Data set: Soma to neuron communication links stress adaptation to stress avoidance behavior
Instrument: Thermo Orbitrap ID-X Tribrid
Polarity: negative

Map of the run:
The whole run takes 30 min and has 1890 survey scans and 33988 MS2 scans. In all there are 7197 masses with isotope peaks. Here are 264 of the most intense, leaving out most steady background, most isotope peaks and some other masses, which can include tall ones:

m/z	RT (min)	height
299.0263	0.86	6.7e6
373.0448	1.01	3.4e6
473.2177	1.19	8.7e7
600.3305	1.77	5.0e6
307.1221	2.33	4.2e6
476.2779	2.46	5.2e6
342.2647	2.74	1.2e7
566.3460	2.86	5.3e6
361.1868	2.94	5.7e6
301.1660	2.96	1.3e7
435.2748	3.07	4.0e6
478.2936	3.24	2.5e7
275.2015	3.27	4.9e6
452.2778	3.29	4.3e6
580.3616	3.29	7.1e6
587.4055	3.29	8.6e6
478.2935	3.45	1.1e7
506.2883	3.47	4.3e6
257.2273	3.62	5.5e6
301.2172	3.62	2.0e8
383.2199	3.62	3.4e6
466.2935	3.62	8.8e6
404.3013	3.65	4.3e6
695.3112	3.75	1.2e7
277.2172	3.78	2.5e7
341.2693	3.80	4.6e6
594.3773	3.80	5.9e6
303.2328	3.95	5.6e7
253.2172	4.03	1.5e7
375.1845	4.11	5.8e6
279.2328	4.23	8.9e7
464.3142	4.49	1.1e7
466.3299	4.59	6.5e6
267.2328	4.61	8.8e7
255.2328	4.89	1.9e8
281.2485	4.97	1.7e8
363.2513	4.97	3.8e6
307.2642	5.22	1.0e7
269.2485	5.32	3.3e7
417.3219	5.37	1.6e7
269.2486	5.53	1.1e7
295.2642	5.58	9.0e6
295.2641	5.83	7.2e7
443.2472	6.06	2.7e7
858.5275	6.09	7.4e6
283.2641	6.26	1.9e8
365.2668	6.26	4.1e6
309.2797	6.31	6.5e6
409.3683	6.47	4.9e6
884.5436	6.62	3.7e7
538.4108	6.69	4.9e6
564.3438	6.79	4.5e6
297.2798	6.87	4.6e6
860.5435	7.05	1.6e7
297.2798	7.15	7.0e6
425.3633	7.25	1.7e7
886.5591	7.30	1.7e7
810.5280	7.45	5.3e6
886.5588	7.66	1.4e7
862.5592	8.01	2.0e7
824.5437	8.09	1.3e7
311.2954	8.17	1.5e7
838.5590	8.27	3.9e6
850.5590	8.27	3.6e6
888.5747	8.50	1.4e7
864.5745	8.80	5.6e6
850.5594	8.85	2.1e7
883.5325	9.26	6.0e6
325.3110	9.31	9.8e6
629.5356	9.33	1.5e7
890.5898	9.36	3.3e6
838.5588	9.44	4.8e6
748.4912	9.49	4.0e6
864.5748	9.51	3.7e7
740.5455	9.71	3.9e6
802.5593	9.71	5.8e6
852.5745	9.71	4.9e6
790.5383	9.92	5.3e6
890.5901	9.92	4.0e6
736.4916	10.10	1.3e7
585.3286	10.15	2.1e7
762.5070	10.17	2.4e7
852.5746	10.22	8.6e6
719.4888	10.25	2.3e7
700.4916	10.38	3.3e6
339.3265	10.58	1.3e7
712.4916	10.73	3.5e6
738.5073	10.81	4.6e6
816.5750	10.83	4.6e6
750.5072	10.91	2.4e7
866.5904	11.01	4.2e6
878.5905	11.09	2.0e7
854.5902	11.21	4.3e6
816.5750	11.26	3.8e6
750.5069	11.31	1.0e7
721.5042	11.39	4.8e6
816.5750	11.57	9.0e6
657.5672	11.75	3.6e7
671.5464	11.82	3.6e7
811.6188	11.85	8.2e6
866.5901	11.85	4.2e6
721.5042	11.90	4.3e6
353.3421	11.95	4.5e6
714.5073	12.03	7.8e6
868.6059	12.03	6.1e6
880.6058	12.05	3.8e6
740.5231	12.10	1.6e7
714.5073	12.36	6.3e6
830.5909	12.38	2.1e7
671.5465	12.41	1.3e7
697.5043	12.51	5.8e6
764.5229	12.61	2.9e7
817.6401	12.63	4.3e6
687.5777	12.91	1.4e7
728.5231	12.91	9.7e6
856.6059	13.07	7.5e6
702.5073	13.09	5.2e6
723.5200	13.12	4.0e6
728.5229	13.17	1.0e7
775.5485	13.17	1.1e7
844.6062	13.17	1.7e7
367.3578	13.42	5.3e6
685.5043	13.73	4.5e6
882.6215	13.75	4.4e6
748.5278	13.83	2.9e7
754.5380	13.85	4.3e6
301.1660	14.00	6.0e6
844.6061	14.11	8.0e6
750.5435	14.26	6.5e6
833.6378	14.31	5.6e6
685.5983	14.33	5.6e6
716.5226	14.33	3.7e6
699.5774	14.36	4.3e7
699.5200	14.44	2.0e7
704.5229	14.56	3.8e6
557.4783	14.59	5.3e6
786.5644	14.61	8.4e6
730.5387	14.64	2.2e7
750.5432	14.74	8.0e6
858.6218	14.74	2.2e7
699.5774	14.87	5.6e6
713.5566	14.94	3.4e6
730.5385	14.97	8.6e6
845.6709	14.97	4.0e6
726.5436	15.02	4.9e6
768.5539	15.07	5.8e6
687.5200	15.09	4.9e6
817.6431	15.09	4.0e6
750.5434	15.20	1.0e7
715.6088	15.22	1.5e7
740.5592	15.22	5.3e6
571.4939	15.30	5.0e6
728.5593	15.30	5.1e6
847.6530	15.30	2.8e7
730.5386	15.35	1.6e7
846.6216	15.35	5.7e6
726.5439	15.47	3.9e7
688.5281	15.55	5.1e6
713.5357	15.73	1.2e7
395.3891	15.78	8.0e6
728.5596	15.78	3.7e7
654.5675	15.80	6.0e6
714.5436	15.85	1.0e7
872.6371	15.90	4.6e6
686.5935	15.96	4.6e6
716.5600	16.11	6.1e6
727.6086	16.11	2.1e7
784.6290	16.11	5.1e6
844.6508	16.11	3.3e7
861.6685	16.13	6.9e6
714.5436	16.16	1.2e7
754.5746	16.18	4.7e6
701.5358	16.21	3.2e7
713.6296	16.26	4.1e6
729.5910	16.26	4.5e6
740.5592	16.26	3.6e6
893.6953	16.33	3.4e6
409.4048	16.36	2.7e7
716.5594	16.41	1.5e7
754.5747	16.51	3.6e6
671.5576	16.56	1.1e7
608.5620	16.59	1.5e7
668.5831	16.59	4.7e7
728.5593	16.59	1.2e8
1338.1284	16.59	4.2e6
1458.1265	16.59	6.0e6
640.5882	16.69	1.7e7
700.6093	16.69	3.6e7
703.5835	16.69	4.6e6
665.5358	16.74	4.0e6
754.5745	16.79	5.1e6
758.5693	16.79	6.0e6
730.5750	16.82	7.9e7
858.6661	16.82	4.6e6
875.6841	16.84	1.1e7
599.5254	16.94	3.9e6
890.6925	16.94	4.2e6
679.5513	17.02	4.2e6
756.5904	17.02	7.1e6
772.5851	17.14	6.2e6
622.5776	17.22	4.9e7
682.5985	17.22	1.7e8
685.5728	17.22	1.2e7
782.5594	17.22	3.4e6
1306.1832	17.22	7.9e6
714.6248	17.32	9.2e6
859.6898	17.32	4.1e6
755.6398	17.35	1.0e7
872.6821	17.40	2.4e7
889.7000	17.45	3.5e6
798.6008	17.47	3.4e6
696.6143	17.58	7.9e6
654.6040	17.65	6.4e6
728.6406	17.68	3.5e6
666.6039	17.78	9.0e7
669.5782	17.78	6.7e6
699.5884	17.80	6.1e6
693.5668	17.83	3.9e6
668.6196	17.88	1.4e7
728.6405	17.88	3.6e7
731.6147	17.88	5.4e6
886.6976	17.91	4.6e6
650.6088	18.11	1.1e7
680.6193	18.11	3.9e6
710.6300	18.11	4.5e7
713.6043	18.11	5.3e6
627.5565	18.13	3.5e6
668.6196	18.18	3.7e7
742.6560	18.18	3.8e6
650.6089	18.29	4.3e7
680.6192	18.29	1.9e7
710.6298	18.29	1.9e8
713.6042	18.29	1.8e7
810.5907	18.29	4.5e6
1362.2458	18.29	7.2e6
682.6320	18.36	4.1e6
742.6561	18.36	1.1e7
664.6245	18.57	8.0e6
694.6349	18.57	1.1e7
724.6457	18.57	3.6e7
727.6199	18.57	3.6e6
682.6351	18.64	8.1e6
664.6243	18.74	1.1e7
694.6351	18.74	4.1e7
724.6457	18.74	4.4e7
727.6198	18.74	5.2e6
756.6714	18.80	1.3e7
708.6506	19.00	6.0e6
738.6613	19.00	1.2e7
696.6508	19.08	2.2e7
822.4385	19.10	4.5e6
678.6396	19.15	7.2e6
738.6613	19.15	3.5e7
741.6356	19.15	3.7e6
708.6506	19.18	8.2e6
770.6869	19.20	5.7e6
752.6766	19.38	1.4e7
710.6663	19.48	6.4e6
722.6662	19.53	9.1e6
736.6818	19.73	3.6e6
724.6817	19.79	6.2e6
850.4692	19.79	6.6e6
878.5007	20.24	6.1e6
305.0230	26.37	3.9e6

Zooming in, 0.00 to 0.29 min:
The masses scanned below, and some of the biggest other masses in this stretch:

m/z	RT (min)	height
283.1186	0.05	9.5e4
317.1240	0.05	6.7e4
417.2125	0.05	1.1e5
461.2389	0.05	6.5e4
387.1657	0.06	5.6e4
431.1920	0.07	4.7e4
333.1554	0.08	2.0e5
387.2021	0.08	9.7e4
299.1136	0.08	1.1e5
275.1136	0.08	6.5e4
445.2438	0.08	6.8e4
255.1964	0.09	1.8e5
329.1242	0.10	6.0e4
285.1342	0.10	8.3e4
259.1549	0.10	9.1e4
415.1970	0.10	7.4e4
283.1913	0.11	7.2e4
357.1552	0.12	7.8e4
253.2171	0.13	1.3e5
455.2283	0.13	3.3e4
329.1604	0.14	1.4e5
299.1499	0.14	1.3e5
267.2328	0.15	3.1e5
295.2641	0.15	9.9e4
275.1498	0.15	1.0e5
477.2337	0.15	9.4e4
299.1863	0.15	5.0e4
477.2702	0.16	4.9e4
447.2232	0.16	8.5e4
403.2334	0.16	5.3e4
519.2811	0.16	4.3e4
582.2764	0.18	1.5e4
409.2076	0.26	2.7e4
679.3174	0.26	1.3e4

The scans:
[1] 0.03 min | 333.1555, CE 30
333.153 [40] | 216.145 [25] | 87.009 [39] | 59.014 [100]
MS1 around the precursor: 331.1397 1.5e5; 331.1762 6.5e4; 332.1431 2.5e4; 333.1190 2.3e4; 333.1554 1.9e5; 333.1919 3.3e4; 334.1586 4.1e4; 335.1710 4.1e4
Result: Tentative composition C15H25O8-.
Peak assignments:
  m/z 59.014 C2H3O2-
  m/z 87.009 C3H3O3-
  m/z 333.153 C15H25O8- precursor

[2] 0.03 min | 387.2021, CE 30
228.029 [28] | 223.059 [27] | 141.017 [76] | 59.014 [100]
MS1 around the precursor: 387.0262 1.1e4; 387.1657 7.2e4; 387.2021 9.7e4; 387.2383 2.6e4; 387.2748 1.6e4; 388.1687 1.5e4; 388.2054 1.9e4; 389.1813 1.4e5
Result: Tentative composition C19H31O8-. The spectrum may be mixed.

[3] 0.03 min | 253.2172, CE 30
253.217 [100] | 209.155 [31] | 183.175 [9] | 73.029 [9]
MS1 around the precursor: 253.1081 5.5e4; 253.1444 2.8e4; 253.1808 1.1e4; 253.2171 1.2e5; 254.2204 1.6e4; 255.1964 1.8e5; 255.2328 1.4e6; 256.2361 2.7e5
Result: C16H29O2-; most likely C16H30O2 as [M-H]-. No structure assigned.
Peak assignments:
  m/z 73.029 C3H5O2-
  m/z 183.175 C12H23O-
  m/z 209.155 C13H21O2-
  m/z 253.217 C16H29O2- precursor

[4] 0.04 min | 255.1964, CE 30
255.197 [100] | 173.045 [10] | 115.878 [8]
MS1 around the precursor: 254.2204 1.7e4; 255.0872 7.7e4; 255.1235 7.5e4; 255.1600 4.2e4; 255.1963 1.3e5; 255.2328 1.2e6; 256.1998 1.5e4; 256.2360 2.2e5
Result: Composition C15H27O3-; not identified further. A better scan would help confirm this. The spectrum may be mixed.

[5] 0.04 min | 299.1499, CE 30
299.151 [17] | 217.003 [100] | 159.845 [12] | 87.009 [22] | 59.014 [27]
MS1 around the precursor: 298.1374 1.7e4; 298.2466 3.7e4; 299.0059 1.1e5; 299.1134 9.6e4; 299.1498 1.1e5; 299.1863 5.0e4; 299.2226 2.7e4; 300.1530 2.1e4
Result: Tentative composition C15H23O6-. This ion alone may not settle the call. Some main peaks are unassigned, so the spectrum may be mixed. The spectrum may be mixed.

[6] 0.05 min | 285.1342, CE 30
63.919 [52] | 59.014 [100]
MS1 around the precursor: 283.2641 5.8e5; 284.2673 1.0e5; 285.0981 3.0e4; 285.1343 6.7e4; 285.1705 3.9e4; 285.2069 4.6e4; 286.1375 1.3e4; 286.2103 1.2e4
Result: Composition C14H21O6-; not identified further. A better scan would help confirm this. The spectrum may be mixed.
Peak assignments:
  m/z 59.014 C2H3O2-

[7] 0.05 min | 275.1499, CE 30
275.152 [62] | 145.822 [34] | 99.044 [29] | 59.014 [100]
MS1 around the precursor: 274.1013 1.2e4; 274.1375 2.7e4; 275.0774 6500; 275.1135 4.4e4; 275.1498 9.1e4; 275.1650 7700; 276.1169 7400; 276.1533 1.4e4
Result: Tentative composition C13H23O6-. A better scan would help confirm this.
Peak assignments:
  m/z 59.014 C2H3O2-
  m/z 99.044 C5H7O2-
  m/z 275.152 C13H23O6- precursor

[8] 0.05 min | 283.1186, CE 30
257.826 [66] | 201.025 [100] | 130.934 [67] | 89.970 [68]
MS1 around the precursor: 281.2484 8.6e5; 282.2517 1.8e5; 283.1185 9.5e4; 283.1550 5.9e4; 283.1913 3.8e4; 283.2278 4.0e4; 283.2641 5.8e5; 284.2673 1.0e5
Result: Tentative composition C14H19O6-. A better scan would help confirm this. The spectrum may be mixed.

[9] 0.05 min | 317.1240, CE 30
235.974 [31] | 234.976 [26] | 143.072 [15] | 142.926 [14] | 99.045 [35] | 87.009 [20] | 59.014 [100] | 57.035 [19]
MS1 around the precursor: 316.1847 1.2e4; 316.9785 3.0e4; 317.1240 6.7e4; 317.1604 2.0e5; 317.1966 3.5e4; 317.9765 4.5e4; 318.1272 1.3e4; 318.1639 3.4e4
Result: Composition C14H21O8-; not identified further. A better scan would help confirm this. The spectrum may be mixed.
Peak assignments:
  m/z 57.035 C3H5O-
  m/z 59.014 C2H3O2-
  m/z 87.009 C3H3O3-
  m/z 99.045 C5H7O2-
  m/z 143.072 C7H11O3-

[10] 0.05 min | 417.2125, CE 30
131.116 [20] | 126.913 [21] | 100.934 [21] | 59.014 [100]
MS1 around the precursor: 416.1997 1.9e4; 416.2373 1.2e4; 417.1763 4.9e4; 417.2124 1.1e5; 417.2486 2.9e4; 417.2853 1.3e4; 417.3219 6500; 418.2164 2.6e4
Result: Composition C20H33O9-; not identified further. A better scan would help confirm this.
Peak assignments:
  m/z 59.014 C2H3O2-

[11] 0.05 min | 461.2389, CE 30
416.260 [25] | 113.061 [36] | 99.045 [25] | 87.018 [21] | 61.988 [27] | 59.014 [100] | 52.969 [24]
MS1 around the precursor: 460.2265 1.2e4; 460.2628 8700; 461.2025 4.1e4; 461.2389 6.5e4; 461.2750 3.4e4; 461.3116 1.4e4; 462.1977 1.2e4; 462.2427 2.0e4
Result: Tentative composition C22H37O10-. The spectrum may be mixed.
Peak assignments:
  m/z 59.014 C2H3O2-
  m/z 99.045 C5H7O2-
  m/z 113.061 C6H9O2-

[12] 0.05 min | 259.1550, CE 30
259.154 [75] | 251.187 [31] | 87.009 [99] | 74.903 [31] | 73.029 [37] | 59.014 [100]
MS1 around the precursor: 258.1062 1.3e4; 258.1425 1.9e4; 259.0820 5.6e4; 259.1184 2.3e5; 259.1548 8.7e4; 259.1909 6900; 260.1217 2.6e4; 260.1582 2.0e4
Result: C13H23O5-; most likely C13H24O5 as [M-H]-. No structure assigned. The spectrum may be mixed.
Peak assignments:
  m/z 59.014 C2H3O2-
  m/z 73.029 C3H5O2-
  m/z 87.009 C3H3O3-
  m/z 259.154 C13H23O5- precursor

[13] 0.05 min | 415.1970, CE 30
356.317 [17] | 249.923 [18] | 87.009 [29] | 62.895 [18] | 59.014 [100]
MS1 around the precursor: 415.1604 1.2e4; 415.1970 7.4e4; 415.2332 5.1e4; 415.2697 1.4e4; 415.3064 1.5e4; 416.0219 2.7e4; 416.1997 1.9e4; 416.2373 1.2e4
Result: Tentative composition C20H31O9-. The spectrum may be mixed.
Peak assignments:
  m/z 59.014 C2H3O2-
  m/z 87.009 C3H3O3-

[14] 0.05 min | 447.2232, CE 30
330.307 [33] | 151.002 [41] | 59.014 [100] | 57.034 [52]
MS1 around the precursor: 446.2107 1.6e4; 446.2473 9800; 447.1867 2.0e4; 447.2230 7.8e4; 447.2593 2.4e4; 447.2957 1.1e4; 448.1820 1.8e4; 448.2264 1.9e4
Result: Tentative composition C21H35O10-.
Peak assignments:
  m/z 57.034 C3H5O-
  m/z 59.014 C2H3O2-

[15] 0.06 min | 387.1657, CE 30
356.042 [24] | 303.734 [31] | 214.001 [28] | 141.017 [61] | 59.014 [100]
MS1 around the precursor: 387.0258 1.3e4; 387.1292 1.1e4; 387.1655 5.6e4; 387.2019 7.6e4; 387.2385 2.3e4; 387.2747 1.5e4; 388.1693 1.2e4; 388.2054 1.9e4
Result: Tentative composition C18H27O9-. The spectrum may be mixed.

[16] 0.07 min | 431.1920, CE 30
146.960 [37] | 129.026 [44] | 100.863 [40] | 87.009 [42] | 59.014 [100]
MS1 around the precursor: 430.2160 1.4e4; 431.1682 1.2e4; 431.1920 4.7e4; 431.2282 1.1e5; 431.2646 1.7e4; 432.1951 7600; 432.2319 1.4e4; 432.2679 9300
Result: Composition C20H31O10-; not identified further. A better scan would help confirm this. The spectrum may be mixed.
Peak assignments:
  m/z 59.014 C2H3O2-
  m/z 87.009 C3H3O3-

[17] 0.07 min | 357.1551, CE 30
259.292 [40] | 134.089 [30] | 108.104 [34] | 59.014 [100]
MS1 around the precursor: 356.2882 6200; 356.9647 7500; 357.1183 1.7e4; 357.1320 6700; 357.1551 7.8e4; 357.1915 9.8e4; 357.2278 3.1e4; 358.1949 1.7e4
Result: Composition C17H25O8-; not identified further. A better scan would help confirm this. Some main peaks are unassigned, so the spectrum may be mixed. The spectrum may be mixed.

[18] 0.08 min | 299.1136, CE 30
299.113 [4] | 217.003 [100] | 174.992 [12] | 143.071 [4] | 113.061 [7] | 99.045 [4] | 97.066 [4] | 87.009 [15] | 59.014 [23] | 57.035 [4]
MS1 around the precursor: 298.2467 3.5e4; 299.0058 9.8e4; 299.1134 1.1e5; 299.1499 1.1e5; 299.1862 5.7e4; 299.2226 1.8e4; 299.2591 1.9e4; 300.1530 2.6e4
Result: Tentative composition C14H19O7-. This ion alone may not settle the call. Some main peaks are unassigned, so the spectrum may be mixed. The spectrum may be mixed.

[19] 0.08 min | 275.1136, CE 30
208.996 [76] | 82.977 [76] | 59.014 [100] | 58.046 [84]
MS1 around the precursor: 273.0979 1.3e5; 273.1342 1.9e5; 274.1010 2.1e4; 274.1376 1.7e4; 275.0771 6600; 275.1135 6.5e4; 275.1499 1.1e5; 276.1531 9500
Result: Composition C12H19O7-; not identified further. A better scan would help confirm this. Some main peaks are unassigned, so the spectrum may be mixed. The spectrum may be mixed.

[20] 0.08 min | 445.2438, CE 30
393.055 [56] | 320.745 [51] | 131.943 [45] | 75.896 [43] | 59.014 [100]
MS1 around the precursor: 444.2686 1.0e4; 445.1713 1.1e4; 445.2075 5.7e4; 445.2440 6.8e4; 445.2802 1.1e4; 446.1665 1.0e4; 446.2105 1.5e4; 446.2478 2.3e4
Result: Tentative composition C22H37O9-. A better scan would help confirm this. Some main peaks are unassigned, so the spectrum may be mixed. The spectrum may be mixed.

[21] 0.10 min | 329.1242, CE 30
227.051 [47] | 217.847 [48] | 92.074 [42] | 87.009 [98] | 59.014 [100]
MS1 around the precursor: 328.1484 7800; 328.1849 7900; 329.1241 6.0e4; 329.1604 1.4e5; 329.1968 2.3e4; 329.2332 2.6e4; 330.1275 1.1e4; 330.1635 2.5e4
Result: Tentative composition C15H21O8-. A better scan would help confirm this. The spectrum may be mixed.
Peak assignments:
  m/z 59.014 C2H3O2-
  m/z 87.009 C3H3O3-

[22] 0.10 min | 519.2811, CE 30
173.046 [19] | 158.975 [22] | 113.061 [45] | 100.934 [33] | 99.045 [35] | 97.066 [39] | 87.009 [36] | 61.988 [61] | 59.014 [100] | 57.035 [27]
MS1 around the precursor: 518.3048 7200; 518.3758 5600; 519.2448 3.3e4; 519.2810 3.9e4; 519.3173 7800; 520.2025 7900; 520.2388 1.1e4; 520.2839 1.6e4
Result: Tentative composition C25H43O11-. A better scan would help confirm this. The spectrum may be mixed.
Peak assignments:
  m/z 57.035 C3H5O-
  m/z 59.014 C2H3O2-
  m/z 87.009 C3H3O3-
  m/z 97.066 C6H9O-
  m/z 99.045 C5H7O2-
  m/z 113.061 C6H9O2-
  m/z 173.046 C7H9O5-

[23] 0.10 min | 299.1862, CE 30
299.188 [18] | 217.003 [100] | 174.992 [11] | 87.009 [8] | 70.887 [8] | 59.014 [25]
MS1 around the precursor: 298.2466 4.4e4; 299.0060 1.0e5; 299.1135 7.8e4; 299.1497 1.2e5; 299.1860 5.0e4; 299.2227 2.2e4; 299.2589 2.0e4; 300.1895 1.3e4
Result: Tentative composition C16H27O5-. This ion alone may not settle the call. Some main peaks are unassigned, so the spectrum may be mixed. The spectrum may be mixed.

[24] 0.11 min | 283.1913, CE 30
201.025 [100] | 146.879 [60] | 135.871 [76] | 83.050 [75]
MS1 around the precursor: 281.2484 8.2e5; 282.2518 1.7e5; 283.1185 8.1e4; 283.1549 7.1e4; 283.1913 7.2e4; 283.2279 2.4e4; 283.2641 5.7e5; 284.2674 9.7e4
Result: Composition C16H27O4-; not identified further. A better scan would help confirm this. The spectrum may be mixed.

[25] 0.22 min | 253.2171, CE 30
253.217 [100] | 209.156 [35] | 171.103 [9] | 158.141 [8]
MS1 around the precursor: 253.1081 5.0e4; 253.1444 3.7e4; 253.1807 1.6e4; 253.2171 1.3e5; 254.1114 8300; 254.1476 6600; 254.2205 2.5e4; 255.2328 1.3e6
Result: C16H29O2-; most likely C16H30O2 as [M-H]-. No structure assigned.

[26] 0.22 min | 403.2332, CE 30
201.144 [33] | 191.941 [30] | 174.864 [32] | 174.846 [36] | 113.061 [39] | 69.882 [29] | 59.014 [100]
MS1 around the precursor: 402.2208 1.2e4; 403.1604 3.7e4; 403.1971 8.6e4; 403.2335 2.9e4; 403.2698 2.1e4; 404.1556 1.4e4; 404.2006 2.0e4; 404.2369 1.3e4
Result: Tentative composition C20H35O8-. Some main peaks are unassigned, so the spectrum may be mixed. The spectrum may be mixed.

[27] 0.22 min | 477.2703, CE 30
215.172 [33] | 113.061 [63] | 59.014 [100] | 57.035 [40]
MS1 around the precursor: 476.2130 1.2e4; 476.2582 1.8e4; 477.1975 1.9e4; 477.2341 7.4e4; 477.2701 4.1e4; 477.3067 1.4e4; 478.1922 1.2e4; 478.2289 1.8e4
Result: Tentative composition C23H41O10-. This ion alone may not settle the call. The spectrum may be mixed.
Peak assignments:
  m/z 57.035 C3H5O-
  m/z 59.014 C2H3O2-
  m/z 113.061 C6H9O2-

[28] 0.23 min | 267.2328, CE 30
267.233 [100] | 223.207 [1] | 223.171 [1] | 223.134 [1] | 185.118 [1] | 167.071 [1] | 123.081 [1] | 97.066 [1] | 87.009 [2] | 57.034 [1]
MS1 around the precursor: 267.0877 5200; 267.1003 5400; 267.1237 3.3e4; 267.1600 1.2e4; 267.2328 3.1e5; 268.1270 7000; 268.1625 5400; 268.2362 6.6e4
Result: C17H31O2-; most likely C17H32O2 as [M-H]-. No structure assigned.

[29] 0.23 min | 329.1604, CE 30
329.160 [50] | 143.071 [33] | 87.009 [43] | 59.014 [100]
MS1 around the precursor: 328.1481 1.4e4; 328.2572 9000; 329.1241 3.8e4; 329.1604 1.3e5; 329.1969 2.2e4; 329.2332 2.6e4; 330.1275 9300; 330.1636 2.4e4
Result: Tentative composition C16H25O7-. A better scan would help confirm this.
Peak assignments:
  m/z 59.014 C2H3O2-
  m/z 87.009 C3H3O3-
  m/z 143.071 C7H11O3-
  m/z 329.160 C16H25O7- precursor

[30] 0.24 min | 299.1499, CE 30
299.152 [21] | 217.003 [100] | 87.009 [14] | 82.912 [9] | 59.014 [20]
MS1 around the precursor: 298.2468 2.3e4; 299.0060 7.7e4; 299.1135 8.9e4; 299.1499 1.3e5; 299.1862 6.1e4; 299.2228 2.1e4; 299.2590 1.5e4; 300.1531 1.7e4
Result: Tentative composition C15H23O6-. This ion alone may not settle the call. Some main peaks are unassigned, so the spectrum may be mixed. The spectrum may be mixed.

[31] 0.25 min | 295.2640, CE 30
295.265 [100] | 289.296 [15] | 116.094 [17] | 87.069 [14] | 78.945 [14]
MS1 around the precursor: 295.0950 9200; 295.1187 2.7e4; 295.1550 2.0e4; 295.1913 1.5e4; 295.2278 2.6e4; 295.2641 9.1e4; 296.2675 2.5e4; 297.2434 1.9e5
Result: Tentative composition C19H35O2-. A better scan would help confirm this. The spectrum may be mixed.

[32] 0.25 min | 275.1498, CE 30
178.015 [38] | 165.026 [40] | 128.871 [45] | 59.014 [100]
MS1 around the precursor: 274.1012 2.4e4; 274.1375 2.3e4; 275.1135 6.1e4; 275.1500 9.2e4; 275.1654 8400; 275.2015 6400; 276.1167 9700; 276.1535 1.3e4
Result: Tentative composition C13H23O6-. Some main peaks are unassigned, so the spectrum may be mixed.

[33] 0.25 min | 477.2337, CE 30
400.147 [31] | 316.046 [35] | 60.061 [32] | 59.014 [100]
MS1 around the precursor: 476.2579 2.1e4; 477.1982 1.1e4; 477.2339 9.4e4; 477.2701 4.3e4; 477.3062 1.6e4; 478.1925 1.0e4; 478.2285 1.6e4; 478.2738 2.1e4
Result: Composition C22H37O11-; not identified further. A better scan would help confirm this.
Peak assignments:
  m/z 59.014 C2H3O2-

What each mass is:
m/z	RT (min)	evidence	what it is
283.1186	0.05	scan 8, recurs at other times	tentatively C14H19O6- (the spectrum may be mixed) (perhaps background, or a peak's tail)
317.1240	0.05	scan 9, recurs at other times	probably C14H21O8- (the spectrum may be mixed) (perhaps background, or a peak's tail)
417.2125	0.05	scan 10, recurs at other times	probably C20H33O9- (perhaps background, or a peak's tail)
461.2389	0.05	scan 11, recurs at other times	tentatively C22H37O10- (the spectrum may be mixed) (perhaps background, or a peak's tail)
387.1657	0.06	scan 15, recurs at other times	tentatively C18H27O9- (the spectrum may be mixed) (perhaps background, or a peak's tail)
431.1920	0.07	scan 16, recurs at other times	probably C20H31O10- (the spectrum may be mixed) (perhaps background, or a peak's tail)
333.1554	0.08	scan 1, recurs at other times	tentatively C15H25O8- (perhaps background, or a peak's tail)
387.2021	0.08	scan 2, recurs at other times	tentatively C19H31O8- (the spectrum may be mixed) (perhaps background, or a peak's tail)
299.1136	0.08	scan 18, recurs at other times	tentatively C14H19O7- (the spectrum may be mixed) (perhaps background, or a peak's tail)
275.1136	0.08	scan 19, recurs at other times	probably C12H19O7- (the spectrum may be mixed) (perhaps background, or a peak's tail)
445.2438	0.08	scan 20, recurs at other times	tentatively C22H37O9- (the spectrum may be mixed) (perhaps background, or a peak's tail)
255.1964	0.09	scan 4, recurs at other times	probably C15H27O3- (the spectrum may be mixed) (perhaps background, or a peak's tail)
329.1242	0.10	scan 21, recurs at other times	tentatively C15H21O8- (the spectrum may be mixed) (perhaps background, or a peak's tail)
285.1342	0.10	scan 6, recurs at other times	probably C14H21O6- (the spectrum may be mixed) (perhaps background, or a peak's tail)
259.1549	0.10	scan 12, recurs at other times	probably C13H24O5 [M-H]- (the spectrum may be mixed) (perhaps background, or a peak's tail)
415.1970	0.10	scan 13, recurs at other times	tentatively C20H31O9- (the spectrum may be mixed) (perhaps background, or a peak's tail)
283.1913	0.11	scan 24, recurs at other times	probably C16H27O4- (the spectrum may be mixed) (perhaps background, or a peak's tail)
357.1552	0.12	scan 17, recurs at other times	probably C17H25O8- (the spectrum may be mixed) (perhaps background, or a peak's tail)
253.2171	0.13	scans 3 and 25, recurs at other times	probably C16H30O2 [M-H]- (perhaps background, or a peak's tail)
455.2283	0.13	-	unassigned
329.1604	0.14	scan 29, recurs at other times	tentatively C16H25O7- (perhaps background, or a peak's tail)
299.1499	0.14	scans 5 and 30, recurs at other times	tentatively C15H23O6- (the spectrum may be mixed) (perhaps background, or a peak's tail)
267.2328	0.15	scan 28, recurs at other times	probably C17H32O2 [M-H]- (perhaps background, or a peak's tail)
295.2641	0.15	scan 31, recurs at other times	tentatively C19H35O2- (the spectrum may be mixed) (perhaps background, or a peak's tail)
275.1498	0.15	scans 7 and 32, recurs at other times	tentatively C13H23O6- (perhaps background, or a peak's tail)
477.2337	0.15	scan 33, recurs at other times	probably C22H37O11- (perhaps background, or a peak's tail)
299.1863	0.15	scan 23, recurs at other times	tentatively C16H27O5- (the spectrum may be mixed) (perhaps background, or a peak's tail)
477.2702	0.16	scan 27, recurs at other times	tentatively C23H41O10- (the spectrum may be mixed) (perhaps background, or a peak's tail)
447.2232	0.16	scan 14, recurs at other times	tentatively C21H35O10- (perhaps background, or a peak's tail)
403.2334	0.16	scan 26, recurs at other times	tentatively C20H35O8- (the spectrum may be mixed) (perhaps background, or a peak's tail)
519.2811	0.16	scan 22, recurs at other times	tentatively C25H43O11- (the spectrum may be mixed) (perhaps background, or a peak's tail)
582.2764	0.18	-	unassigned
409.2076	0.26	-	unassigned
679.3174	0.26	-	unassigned